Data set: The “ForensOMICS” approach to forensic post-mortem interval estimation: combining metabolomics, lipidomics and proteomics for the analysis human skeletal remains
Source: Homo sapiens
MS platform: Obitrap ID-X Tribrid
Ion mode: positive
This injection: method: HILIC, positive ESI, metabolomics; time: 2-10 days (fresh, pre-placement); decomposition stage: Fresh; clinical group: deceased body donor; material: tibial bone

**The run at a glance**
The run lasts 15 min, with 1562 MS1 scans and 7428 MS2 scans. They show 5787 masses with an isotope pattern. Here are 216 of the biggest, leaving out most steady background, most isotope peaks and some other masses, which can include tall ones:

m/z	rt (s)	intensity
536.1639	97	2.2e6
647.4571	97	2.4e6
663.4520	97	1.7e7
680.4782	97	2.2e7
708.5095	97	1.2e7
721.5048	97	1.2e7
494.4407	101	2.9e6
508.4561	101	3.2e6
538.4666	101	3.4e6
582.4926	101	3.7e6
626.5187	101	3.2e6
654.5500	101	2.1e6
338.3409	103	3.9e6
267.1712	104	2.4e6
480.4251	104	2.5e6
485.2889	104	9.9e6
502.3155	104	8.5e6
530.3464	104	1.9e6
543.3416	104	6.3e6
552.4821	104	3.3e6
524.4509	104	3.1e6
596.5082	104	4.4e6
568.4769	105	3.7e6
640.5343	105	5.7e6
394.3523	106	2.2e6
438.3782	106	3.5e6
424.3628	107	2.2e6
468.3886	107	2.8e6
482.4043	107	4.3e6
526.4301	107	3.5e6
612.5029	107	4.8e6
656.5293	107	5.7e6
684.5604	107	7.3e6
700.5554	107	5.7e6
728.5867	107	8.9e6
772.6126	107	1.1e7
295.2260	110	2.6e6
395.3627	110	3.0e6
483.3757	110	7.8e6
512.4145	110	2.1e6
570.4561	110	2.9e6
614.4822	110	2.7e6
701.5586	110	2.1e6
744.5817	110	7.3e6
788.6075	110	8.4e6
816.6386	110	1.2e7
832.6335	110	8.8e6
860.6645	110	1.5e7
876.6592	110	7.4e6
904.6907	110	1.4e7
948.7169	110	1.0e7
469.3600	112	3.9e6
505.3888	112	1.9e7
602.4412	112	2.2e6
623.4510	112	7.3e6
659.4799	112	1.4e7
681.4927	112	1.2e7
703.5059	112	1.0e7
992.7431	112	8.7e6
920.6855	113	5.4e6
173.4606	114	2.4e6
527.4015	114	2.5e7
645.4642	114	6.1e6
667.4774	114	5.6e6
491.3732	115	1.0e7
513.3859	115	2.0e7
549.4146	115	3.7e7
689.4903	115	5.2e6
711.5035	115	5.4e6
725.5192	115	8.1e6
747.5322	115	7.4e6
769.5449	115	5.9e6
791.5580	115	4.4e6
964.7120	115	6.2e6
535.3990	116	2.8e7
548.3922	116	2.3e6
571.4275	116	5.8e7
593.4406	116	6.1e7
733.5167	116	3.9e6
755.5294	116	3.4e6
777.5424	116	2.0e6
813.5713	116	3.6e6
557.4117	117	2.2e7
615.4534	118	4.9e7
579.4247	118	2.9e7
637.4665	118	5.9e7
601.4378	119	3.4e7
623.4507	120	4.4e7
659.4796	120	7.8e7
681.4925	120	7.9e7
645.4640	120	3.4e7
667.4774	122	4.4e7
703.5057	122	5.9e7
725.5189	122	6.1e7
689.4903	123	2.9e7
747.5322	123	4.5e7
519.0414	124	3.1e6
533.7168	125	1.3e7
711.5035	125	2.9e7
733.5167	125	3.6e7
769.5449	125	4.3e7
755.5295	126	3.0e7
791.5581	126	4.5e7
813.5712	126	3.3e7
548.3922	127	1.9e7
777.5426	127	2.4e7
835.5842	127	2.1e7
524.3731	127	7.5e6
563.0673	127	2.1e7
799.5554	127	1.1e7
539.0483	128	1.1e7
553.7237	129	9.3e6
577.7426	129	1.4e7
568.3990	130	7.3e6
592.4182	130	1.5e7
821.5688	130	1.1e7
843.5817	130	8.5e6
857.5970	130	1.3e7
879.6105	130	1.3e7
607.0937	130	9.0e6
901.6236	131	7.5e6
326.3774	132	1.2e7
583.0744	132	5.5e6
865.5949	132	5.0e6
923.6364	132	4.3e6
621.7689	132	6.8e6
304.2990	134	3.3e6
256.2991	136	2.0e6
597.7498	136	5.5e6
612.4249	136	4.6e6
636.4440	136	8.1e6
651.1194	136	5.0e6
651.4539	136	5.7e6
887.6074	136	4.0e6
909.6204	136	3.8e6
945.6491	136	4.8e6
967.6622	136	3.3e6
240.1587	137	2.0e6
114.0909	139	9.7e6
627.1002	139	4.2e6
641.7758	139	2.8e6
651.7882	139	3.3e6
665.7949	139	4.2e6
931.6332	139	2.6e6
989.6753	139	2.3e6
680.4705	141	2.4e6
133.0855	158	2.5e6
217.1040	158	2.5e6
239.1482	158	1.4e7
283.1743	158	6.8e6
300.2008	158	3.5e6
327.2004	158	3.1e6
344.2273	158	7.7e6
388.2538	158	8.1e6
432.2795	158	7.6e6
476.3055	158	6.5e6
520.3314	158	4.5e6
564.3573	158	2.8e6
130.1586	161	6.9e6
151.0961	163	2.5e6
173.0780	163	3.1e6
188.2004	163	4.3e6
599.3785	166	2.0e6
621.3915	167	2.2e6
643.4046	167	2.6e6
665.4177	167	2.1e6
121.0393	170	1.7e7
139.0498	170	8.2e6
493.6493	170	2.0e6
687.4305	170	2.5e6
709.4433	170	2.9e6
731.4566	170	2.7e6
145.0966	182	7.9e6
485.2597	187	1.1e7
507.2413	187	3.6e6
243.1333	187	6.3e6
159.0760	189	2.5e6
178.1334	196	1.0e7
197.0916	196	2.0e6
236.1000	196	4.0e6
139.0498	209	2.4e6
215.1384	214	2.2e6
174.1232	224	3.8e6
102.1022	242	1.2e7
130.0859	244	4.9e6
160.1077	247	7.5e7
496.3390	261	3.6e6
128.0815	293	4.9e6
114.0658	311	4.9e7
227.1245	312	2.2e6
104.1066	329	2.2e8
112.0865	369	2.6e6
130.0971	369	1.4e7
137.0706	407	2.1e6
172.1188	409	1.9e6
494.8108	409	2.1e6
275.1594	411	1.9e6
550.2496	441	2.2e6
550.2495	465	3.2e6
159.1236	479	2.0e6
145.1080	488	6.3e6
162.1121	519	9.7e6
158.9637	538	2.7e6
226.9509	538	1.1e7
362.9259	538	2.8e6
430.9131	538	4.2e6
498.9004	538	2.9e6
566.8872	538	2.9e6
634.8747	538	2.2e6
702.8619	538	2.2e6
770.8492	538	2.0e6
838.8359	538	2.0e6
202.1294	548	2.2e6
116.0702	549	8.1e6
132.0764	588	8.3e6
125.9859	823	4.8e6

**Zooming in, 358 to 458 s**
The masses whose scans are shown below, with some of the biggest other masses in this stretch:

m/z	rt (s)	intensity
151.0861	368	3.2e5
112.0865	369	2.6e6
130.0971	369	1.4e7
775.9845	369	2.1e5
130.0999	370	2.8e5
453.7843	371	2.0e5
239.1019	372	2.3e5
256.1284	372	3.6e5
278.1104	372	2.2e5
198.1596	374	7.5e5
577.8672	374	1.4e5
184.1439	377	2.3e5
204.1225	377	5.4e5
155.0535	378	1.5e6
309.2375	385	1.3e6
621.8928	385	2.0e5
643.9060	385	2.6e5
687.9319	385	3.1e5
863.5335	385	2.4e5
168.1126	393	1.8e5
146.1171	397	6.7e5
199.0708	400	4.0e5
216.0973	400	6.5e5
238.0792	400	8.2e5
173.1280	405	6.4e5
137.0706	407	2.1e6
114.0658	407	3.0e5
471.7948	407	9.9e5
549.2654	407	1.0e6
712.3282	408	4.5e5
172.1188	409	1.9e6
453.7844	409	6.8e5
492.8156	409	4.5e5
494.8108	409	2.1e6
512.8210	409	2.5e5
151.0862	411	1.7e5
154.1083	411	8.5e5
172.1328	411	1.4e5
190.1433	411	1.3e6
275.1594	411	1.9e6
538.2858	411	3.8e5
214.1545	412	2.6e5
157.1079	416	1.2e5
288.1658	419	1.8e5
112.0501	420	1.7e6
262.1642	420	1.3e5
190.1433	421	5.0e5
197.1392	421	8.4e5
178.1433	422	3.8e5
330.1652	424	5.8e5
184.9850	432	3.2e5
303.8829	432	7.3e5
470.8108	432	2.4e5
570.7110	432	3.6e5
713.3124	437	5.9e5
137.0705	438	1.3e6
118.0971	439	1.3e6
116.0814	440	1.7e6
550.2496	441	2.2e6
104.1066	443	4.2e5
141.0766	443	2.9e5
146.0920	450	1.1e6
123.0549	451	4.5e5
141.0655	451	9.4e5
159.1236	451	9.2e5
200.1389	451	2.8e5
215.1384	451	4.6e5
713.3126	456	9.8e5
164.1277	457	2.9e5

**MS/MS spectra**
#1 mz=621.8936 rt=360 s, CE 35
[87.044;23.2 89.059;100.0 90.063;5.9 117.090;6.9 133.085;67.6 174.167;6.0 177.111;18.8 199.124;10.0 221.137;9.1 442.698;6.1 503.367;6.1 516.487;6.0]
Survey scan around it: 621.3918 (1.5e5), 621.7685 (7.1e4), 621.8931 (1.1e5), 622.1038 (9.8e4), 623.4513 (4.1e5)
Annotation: Unassigned. The spectrum may be mixed.

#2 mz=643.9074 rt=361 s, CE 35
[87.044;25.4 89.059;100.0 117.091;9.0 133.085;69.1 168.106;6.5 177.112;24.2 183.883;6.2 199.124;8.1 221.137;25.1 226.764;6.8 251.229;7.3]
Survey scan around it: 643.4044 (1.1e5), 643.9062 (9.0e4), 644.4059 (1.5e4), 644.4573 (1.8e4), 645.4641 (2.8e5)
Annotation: No confident match or formula. The spectrum may be mixed.

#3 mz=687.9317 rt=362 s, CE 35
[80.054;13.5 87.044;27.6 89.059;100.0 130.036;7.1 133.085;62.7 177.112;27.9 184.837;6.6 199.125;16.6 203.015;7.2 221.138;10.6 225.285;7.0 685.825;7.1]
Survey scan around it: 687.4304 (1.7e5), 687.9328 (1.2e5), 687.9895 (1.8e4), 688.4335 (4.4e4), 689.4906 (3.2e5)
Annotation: No annotation. The spectrum may be mixed.

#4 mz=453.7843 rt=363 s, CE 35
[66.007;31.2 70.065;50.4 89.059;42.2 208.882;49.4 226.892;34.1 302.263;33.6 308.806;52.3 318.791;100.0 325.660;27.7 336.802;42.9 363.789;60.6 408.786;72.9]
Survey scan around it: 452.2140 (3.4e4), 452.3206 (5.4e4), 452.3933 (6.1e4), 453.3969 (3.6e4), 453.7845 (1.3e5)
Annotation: Reads as inorganic or metal-containing ion. (p = 0.65)

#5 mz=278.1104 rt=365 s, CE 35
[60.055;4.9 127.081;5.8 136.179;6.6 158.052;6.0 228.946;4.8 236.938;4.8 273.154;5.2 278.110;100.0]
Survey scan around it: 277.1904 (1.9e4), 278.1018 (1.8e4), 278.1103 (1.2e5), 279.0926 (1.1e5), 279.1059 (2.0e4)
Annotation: The ion is C11H17N3NaO4+. Another ion of the same compound would help confirm this.

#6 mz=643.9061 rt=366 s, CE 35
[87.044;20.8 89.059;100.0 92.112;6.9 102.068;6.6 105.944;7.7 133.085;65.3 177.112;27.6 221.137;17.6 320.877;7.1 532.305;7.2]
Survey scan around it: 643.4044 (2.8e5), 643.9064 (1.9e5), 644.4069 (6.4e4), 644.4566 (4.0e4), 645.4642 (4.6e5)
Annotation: Unassigned. The spectrum may be mixed.

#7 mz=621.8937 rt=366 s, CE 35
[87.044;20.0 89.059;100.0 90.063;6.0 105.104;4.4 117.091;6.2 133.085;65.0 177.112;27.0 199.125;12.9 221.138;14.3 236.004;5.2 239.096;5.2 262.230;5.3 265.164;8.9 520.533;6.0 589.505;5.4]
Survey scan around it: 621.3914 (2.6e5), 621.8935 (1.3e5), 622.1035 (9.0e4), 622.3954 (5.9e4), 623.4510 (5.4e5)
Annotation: Not annotated. The spectrum may be mixed.

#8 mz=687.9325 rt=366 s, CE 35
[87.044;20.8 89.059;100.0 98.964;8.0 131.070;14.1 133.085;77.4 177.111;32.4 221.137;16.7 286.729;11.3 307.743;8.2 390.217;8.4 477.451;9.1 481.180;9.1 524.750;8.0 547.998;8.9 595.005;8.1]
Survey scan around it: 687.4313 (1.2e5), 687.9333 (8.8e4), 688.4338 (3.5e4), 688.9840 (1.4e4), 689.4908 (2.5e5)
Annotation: No annotation. The spectrum may be mixed.

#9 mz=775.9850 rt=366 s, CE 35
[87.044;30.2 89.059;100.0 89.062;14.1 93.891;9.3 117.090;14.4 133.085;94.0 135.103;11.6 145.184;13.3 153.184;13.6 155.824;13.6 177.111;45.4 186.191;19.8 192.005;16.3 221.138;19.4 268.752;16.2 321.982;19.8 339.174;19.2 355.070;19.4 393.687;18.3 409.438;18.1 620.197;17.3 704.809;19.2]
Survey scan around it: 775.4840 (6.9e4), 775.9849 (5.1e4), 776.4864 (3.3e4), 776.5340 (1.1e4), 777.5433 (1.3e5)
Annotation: Not annotated. The spectrum may be mixed.

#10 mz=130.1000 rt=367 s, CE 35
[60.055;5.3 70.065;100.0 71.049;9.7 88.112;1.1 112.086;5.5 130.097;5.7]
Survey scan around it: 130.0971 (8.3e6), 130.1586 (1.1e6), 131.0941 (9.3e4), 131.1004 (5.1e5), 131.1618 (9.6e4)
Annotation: C5H12N3O+; most likely C5H11N3O as [M+H]+. No structure assigned. (p = 0.85).
Peaks: m/z 130.097 C5H12N3O+ (precursor); m/z 112.086 C5H10N3+ (loss of H2O); m/z 71.049 C4H7O+ (loss of CH5N3); m/z 70.065 C4H8N+ (loss of CH4N2O)

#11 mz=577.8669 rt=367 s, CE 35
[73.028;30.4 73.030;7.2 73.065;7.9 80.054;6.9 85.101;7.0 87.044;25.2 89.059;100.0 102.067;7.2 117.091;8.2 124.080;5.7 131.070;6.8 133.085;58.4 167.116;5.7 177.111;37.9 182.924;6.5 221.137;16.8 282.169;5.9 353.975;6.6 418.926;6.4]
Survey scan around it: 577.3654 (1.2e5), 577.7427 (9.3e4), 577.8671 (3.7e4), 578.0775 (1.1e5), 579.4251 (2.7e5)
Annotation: Not annotated. The spectrum may be mixed.

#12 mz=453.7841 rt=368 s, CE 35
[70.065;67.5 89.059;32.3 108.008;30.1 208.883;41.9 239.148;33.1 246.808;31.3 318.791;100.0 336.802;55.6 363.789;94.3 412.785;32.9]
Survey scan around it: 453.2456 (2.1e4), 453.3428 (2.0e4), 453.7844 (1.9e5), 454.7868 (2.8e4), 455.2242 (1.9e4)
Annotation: Reads as inorganic or metal-containing ion. (p = 0.65)

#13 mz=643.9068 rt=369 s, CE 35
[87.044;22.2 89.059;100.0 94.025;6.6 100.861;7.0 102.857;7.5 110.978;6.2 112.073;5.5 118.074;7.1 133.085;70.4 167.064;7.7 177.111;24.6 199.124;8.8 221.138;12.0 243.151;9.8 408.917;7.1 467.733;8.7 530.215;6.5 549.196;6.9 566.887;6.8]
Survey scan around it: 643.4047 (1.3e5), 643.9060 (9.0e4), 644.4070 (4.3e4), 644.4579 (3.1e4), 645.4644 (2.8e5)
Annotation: Unknown. The spectrum may be mixed.

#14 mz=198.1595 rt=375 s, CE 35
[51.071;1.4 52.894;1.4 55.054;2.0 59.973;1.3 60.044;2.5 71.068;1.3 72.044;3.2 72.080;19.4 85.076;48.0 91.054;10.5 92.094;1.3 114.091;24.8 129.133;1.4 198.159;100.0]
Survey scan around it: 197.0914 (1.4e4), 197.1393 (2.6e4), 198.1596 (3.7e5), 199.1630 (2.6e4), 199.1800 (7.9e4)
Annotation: C10H20N3O+; most likely C10H19N3O as [M+H]+. No structure assigned. (p = 0.73).
Peaks: m/z 198.159 C10H20N3O+ (precursor); m/z 114.091 C6H12NO+ (loss of C4H8N2); m/z 91.054 C7H7+; m/z 85.076 C4H9N2+ (loss of C6H11NO); m/z 72.080 C4H10N+ (loss of C6H10N2O); m/z 72.044 C3H6NO+ (loss of C7H14N2); m/z 60.044 C2H6NO+ (loss of C8H14N2); m/z 55.054 C4H7+ (loss of C6H13N3O)

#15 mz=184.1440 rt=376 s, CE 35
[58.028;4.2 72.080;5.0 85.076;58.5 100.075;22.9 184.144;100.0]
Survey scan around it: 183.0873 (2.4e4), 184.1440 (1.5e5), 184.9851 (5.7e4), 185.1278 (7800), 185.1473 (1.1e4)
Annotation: The ion is C9H18N3O+. (p = 0.99).
Peaks: m/z 184.144 C9H18N3O+ (precursor); m/z 100.075 C5H10NO+ (loss of C4H8N2); m/z 85.076 C4H9N2+ (loss of C5H9NO); m/z 72.080 C4H10N+ (loss of C5H8N2O); m/z 58.028 C2H4NO+ (loss of C7H14N2)

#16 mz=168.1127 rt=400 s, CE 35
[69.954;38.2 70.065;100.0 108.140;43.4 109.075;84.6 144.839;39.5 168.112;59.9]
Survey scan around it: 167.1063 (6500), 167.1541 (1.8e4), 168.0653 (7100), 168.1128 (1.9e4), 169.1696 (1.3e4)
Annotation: C8H14N3O+; most likely C8H13N3O as [M+H]+. No structure assigned. (p = 0.81).
Candidates for C8H13N3O [M+H]+, with the chance of each: 2-[1-(cyanomethyl)pyrrolidin-2-yl]acetamide, N#CCN1CCCC1CC(N)=O (14%); CC(=O)NN=C1C=CN(C)CC1 (in silico) (7%); 5-methyl-3-(pyrrolidin-2-ylmethyl)-1,2,4-oxadiazole, Cc1nc(CC2CCCN2)no1 (4%); not listed (75%)
Peaks: m/z 168.112 C8H14N3O+ (precursor); m/z 109.075 C6H9N2+ (loss of C2H5NO); m/z 70.065 C4H8N+ (loss of C4H6N2O)

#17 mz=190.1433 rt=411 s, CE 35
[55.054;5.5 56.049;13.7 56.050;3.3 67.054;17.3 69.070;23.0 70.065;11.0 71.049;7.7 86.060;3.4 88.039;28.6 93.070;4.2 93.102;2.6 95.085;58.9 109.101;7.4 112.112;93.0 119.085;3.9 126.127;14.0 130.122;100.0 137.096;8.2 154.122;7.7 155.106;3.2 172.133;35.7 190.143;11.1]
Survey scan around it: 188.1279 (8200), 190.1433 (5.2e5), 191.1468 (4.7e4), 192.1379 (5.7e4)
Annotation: The ion is C9H20NO3+. (p = 1.00). Likely class: Carboxylic acids and derivatives.
Peaks: m/z 190.143 C9H20NO3+ (precursor); m/z 172.133 C9H18NO2+ (loss of H2O); m/z 154.122 C9H16NO+ (loss of 2 H2O); m/z 137.096 C9H13O+ (loss of 2 H2O + NH3); m/z 130.122 C7H16NO+ (loss of C2H4O2); m/z 126.127 C8H16N+ (loss of CH2O2 + H2O); m/z 112.112 C7H14N+ (loss of C2H6O3); m/z 109.101 C8H13+; m/z 95.085 C7H11+; m/z 93.070 C7H9+; m/z 88.039 C3H6NO2+ (loss of C6H14O); m/z 71.049 C4H7O+ (loss of C5H13NO2); m/z 70.065 C4H8N+ (loss of C5H12O3); m/z 69.070 C5H9+ (loss of C4H11NO3); m/z 67.054 C5H7+; m/z 56.049 C3H6N+ (loss of C6H14O3); m/z 55.054 C4H7+ (loss of C5H13NO3)

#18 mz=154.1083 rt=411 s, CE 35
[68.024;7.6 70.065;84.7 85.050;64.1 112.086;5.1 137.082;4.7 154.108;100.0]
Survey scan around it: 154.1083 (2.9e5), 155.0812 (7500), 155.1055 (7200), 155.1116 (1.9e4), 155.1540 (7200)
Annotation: C6H12N5+; most likely C6H11N5 as [M+H]+. No structure assigned. (p = 0.99).
Candidates for C6H11N5 [M+H]+, with the chance of each: 6-propyl-1,3,5-triazine-2,4-diamine, CCCc1nc(N)nc(N)n1 (6%); 6-propan-2-yl-1,3,5-triazine-2,4-diamine, CC(C)c1nc(N)nc(N)n1 (5%); not listed (89%)
Peaks: m/z 154.108 C6H12N5+ (precursor); m/z 137.082 C6H9N4+ (loss of NH3); m/z 112.086 C5H10N3+ (loss of CH2N2); m/z 70.065 C4H8N+ (loss of C2H4N4)

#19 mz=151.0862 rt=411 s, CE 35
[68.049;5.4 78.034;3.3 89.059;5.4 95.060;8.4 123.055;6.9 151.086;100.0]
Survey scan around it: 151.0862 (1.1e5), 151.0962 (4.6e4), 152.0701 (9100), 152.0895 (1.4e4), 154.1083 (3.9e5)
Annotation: The ion is C8H11N2O+. (p = 0.99).
Candidates for C8H10N2O [M+H]+, with the chance of each: 7,8-Dihydro-3-methylpyrrolo[1,2-a]pyrimidin-2(6H)-one, Cc1cn2c(nc1=O)CCC2 (37%); Cc1nccnc1C1OC1C (in silico) (5%); 2-methyl-5-prop-2-enyl-1H-pyrimidin-6-one, C=CCc1cnc(C)[nH]c1=O (4%); not listed (54%)
Peaks: m/z 151.086 C8H11N2O+ (precursor); m/z 123.055 C6H7N2O+ (loss of C2H4); m/z 95.060 C5H7N2+ (loss of C3H4O); m/z 78.034 C5H4N+ (loss of C3H7NO); m/z 68.049 C4H6N+ (loss of C4H5NO)

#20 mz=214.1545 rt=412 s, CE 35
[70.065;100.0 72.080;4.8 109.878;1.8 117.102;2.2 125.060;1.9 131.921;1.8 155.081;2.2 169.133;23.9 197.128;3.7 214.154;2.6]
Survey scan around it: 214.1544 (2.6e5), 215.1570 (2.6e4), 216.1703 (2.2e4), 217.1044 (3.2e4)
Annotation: C10H20N3O2+; most likely C10H19N3O2 as [M+H]+. No structure assigned. (p = 0.98). Likely class: Carboxylic acids and derivatives.
Peaks: m/z 214.154 C10H20N3O2+ (precursor); m/z 169.133 C9H17N2O+ (loss of CH3NO); m/z 72.080 C4H10N+ (loss of C6H10N2O2); m/z 70.065 C4H8N+ (loss of C6H12N2O2)

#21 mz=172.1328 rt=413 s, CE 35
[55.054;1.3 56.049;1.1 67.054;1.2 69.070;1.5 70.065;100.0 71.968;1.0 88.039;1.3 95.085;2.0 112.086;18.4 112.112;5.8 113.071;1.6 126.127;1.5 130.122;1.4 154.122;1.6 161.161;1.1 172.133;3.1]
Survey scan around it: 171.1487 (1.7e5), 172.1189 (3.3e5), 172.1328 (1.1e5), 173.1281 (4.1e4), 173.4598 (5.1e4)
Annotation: Comes out with scan 17, which has this ion among its fragments, so it may be a piece formed before the scan. Without that clue: C9H18NO2+; most likely C9H17NO2 as [M+H]+. No structure assigned. (p = 0.93).
Candidates for C9H17NO2 [M+H]+, with the chance of each: 1-[2-(2-hydroxypropyl)pyrrolidin-1-yl]ethanone, CC(=O)N1CCCC1CC(C)O (12%); not listed (88%)
Peaks: m/z 172.133 C9H18NO2+ (precursor); m/z 112.112 C7H14N+ (loss of C2H4O2); m/z 70.065 C4H8N+ (loss of C5H10O2)

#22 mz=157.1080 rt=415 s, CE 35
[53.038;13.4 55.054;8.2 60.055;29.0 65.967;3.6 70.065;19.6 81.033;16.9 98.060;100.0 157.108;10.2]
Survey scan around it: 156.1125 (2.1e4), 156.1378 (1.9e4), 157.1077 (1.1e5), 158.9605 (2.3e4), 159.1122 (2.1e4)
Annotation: C6H13N4O+; most likely C6H12N4O as [M+H]+. No structure assigned. (p = 0.97).
Peaks: m/z 157.108 C6H13N4O+ (precursor); m/z 98.060 C5H8NO+ (loss of CH5N3); m/z 70.065 C4H8N+ (loss of C2H5N3O); m/z 55.054 C4H7+ (loss of C2H6N4O); m/z 53.038 C4H5+ (loss of C2H8N4O)

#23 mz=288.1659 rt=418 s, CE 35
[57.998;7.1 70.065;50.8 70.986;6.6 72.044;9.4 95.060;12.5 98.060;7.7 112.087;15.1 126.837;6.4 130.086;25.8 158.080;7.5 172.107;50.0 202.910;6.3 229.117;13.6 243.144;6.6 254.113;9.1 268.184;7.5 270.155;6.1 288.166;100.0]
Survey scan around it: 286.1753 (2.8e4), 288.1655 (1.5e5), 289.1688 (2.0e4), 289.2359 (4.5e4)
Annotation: C11H22N5O4+; most likely C11H21N5O4 as [M+H]+. No structure assigned. (p = 0.93). Likely class: Carboxylic acids and derivatives.
Peaks: m/z 288.166 C11H22N5O4+ (precursor); m/z 270.155 C11H20N5O3+ (loss of H2O); m/z 243.144 C10H19N4O3+ (loss of CH3NO); m/z 229.117 C10H17N2O4+ (loss of CH5N3); m/z 172.107 C7H14N3O2+ (loss of C4H8N2O2); m/z 158.080 C7H12NO3+ (loss of C4H10N4O); m/z 130.086 C6H12NO2+ (loss of C5H10N4O2); m/z 112.087 C5H10N3+ (loss of C6H12N2O4); m/z 98.060 C5H8NO+ (loss of C6H14N4O3); m/z 95.060 C5H7N2+ (loss of C6H15N3O4); m/z 72.044 C3H6NO+; m/z 70.065 C4H8N+

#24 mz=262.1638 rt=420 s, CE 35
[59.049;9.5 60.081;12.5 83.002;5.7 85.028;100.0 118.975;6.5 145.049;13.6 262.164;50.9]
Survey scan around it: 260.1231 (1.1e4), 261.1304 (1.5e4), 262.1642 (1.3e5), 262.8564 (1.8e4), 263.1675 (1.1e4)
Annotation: Fragments are those of a acylcarnitine. Mass fits CAR 5:0;O, C12H23NO5, as [M+H]+. The places of the oxygens and of any double bond are not determined.
Peaks: m/z 262.164 C12H24NO5+ (precursor); m/z 145.049 C6H9O4+ (loss of C6H15NO); m/z 85.028 C4H5O2+ (loss of C8H19NO3); m/z 60.081 C3H10N+; m/z 59.049 C3H7O+

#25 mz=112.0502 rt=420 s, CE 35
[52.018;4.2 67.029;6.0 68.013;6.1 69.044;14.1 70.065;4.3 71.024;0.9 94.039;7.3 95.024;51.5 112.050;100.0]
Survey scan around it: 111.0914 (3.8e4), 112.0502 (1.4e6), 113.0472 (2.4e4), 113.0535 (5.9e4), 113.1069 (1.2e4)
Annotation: [M+H]+, C4H5N3O, Nc1ccnc(=O)[nH]1, Cytosine [level 2]. Class: Organoheterocyclic compounds > Diazines.
Peaks: m/z 112.050 C4H6N3O+ (precursor); m/z 95.024 C4H3N2O+ (loss of NH3); m/z 94.039 C4H4N3+ (loss of H2O); m/z 71.024 C2H3N2O+ (loss of C2H3N); m/z 69.044 C3H5N2+ (loss of HNCO); m/z 68.013 C3H2NO+ (loss of CH4N2); m/z 67.029 C3H3N2+ (loss of CH3NO); m/z 52.018 C3H2N+ (loss of CH4N2O)

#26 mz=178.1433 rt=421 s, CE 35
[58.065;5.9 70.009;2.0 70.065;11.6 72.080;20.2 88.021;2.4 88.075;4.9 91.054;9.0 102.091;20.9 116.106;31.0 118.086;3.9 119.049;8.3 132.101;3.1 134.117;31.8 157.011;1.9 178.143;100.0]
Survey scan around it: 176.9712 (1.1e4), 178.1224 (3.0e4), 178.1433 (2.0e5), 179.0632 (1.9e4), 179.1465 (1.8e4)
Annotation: The ion is C8H20NO3+. (p = 1.00). Likely class: Organonitrogen compounds.
Peaks: m/z 178.143 C8H20NO3+ (precursor); m/z 134.117 C6H16NO2+ (loss of C2H4O); m/z 132.101 C6H14NO2+ (loss of C2H6O); m/z 118.086 C5H12NO2+ (loss of C3H8O); m/z 116.106 C6H14NO+ (loss of C2H6O2); m/z 102.091 C5H12NO+ (loss of C3H8O2); m/z 91.054 C7H7+; m/z 88.075 C4H10NO+ (loss of C4H10O2); m/z 72.080 C4H10N+ (loss of C4H10O3); m/z 70.065 C4H8N+; m/z 58.065 C3H8N+ (loss of C5H12O3)

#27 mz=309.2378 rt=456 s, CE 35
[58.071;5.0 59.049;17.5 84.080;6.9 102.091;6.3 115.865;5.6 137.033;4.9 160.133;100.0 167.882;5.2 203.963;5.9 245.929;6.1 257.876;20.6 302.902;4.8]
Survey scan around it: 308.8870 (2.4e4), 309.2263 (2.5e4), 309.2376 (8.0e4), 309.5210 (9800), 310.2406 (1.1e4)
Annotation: Candidate ion formulas, none certain: C14H33N2O5+ 0.62. Under C14H33N2O5+: assigned ions: 160.133 C8H18NO2+, 102.091 C5H12NO+, 84.080 C5H10N+, 59.049 C3H7O+.

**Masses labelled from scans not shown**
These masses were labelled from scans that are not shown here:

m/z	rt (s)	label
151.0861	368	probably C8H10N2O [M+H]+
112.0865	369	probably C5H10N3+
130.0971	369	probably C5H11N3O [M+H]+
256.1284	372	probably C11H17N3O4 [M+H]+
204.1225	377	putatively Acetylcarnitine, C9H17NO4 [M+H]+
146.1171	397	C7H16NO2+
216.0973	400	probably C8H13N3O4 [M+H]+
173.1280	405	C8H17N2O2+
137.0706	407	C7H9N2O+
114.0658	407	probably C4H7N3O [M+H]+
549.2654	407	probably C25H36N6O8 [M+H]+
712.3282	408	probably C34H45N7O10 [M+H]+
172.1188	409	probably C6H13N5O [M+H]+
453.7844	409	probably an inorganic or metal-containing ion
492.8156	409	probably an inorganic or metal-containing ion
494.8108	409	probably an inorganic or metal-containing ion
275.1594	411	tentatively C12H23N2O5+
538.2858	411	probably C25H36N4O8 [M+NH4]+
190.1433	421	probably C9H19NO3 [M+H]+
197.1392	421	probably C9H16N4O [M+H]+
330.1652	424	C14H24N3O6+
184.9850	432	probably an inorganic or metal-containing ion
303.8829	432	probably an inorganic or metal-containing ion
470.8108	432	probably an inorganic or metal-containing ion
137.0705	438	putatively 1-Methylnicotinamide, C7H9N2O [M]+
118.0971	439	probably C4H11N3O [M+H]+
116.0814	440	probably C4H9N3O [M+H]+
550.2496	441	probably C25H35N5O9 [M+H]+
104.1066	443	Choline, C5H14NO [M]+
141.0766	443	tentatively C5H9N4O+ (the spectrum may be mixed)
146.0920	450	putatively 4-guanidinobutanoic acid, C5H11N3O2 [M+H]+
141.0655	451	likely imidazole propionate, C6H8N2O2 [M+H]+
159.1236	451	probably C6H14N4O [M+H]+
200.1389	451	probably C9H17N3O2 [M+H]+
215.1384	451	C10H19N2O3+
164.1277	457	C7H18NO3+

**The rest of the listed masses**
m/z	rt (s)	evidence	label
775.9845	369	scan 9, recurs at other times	unknown (perhaps background, or a peak's tail)
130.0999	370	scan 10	probably C5H11N3O [M+H]+
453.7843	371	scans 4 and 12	probably an inorganic or metal-containing ion
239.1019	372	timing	probably [M+H-NH3]+ of the molecule that gives 256.1284 (C11H17N3O4)
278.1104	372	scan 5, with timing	probably [M+Na]+ of the molecule that gives 256.1284 (C11H17N3O4)
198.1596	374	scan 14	probably C10H19N3O [M+H]+
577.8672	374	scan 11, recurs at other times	unknown (perhaps background, or a peak's tail)
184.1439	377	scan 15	C9H18N3O+
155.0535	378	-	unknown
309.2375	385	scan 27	unknown
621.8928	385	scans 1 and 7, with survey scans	probably an isotope peak of 621.3912
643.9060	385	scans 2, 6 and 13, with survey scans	probably an isotope peak of 643.4044
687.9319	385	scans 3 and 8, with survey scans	probably an isotope peak of 687.4302
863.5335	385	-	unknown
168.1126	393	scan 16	probably C8H13N3O [M+H]+
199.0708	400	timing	probably [M+H-NH3]+ of the molecule that gives 216.0973 (C8H13N3O4)
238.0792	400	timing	probably [M+Na]+ of the molecule that gives 216.0973 (C8H13N3O4)
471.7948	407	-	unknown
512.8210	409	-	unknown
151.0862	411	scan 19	C8H11N2O+
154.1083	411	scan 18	probably C6H11N5 [M+H]+
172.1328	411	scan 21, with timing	C9H18NO2+, probably an in-source fragment of the molecule that gives 190.1433 (C9H20NO3+)
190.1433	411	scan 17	C9H20NO3+
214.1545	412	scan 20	probably C10H19N3O2 [M+H]+
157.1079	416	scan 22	probably C6H12N4O [M+H]+
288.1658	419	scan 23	probably C11H21N5O4 [M+H]+
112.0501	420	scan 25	putatively Cytosine, C4H5N3O [M+H]+
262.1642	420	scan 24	CAR 5:0;O, C12H23NO5 [M+H]+
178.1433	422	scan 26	C8H20NO3+
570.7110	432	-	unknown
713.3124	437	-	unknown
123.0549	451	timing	probably [M+H-H2O]+ of the molecule that gives 141.0655 (likely imidazole propionate)
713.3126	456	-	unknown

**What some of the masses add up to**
- At 372 s, 3 masses probably come from one molecule, C11H17N3O4: 256.1284 [M+H]+, 278.1104 [M+Na]+ and 239.1019 [M+H-NH3]+.
- At 400 s, 3 masses probably come from one molecule, C8H13N3O4: 216.0973 [M+H]+, 238.0792 [M+Na]+ and 199.0708 [M+H-NH3]+.
- At 451 s, 2 masses probably come from one molecule, likely imidazole propionate (C6H8N2O2): 141.0655 [M+H]+ and 123.0549 [M+H-H2O]+.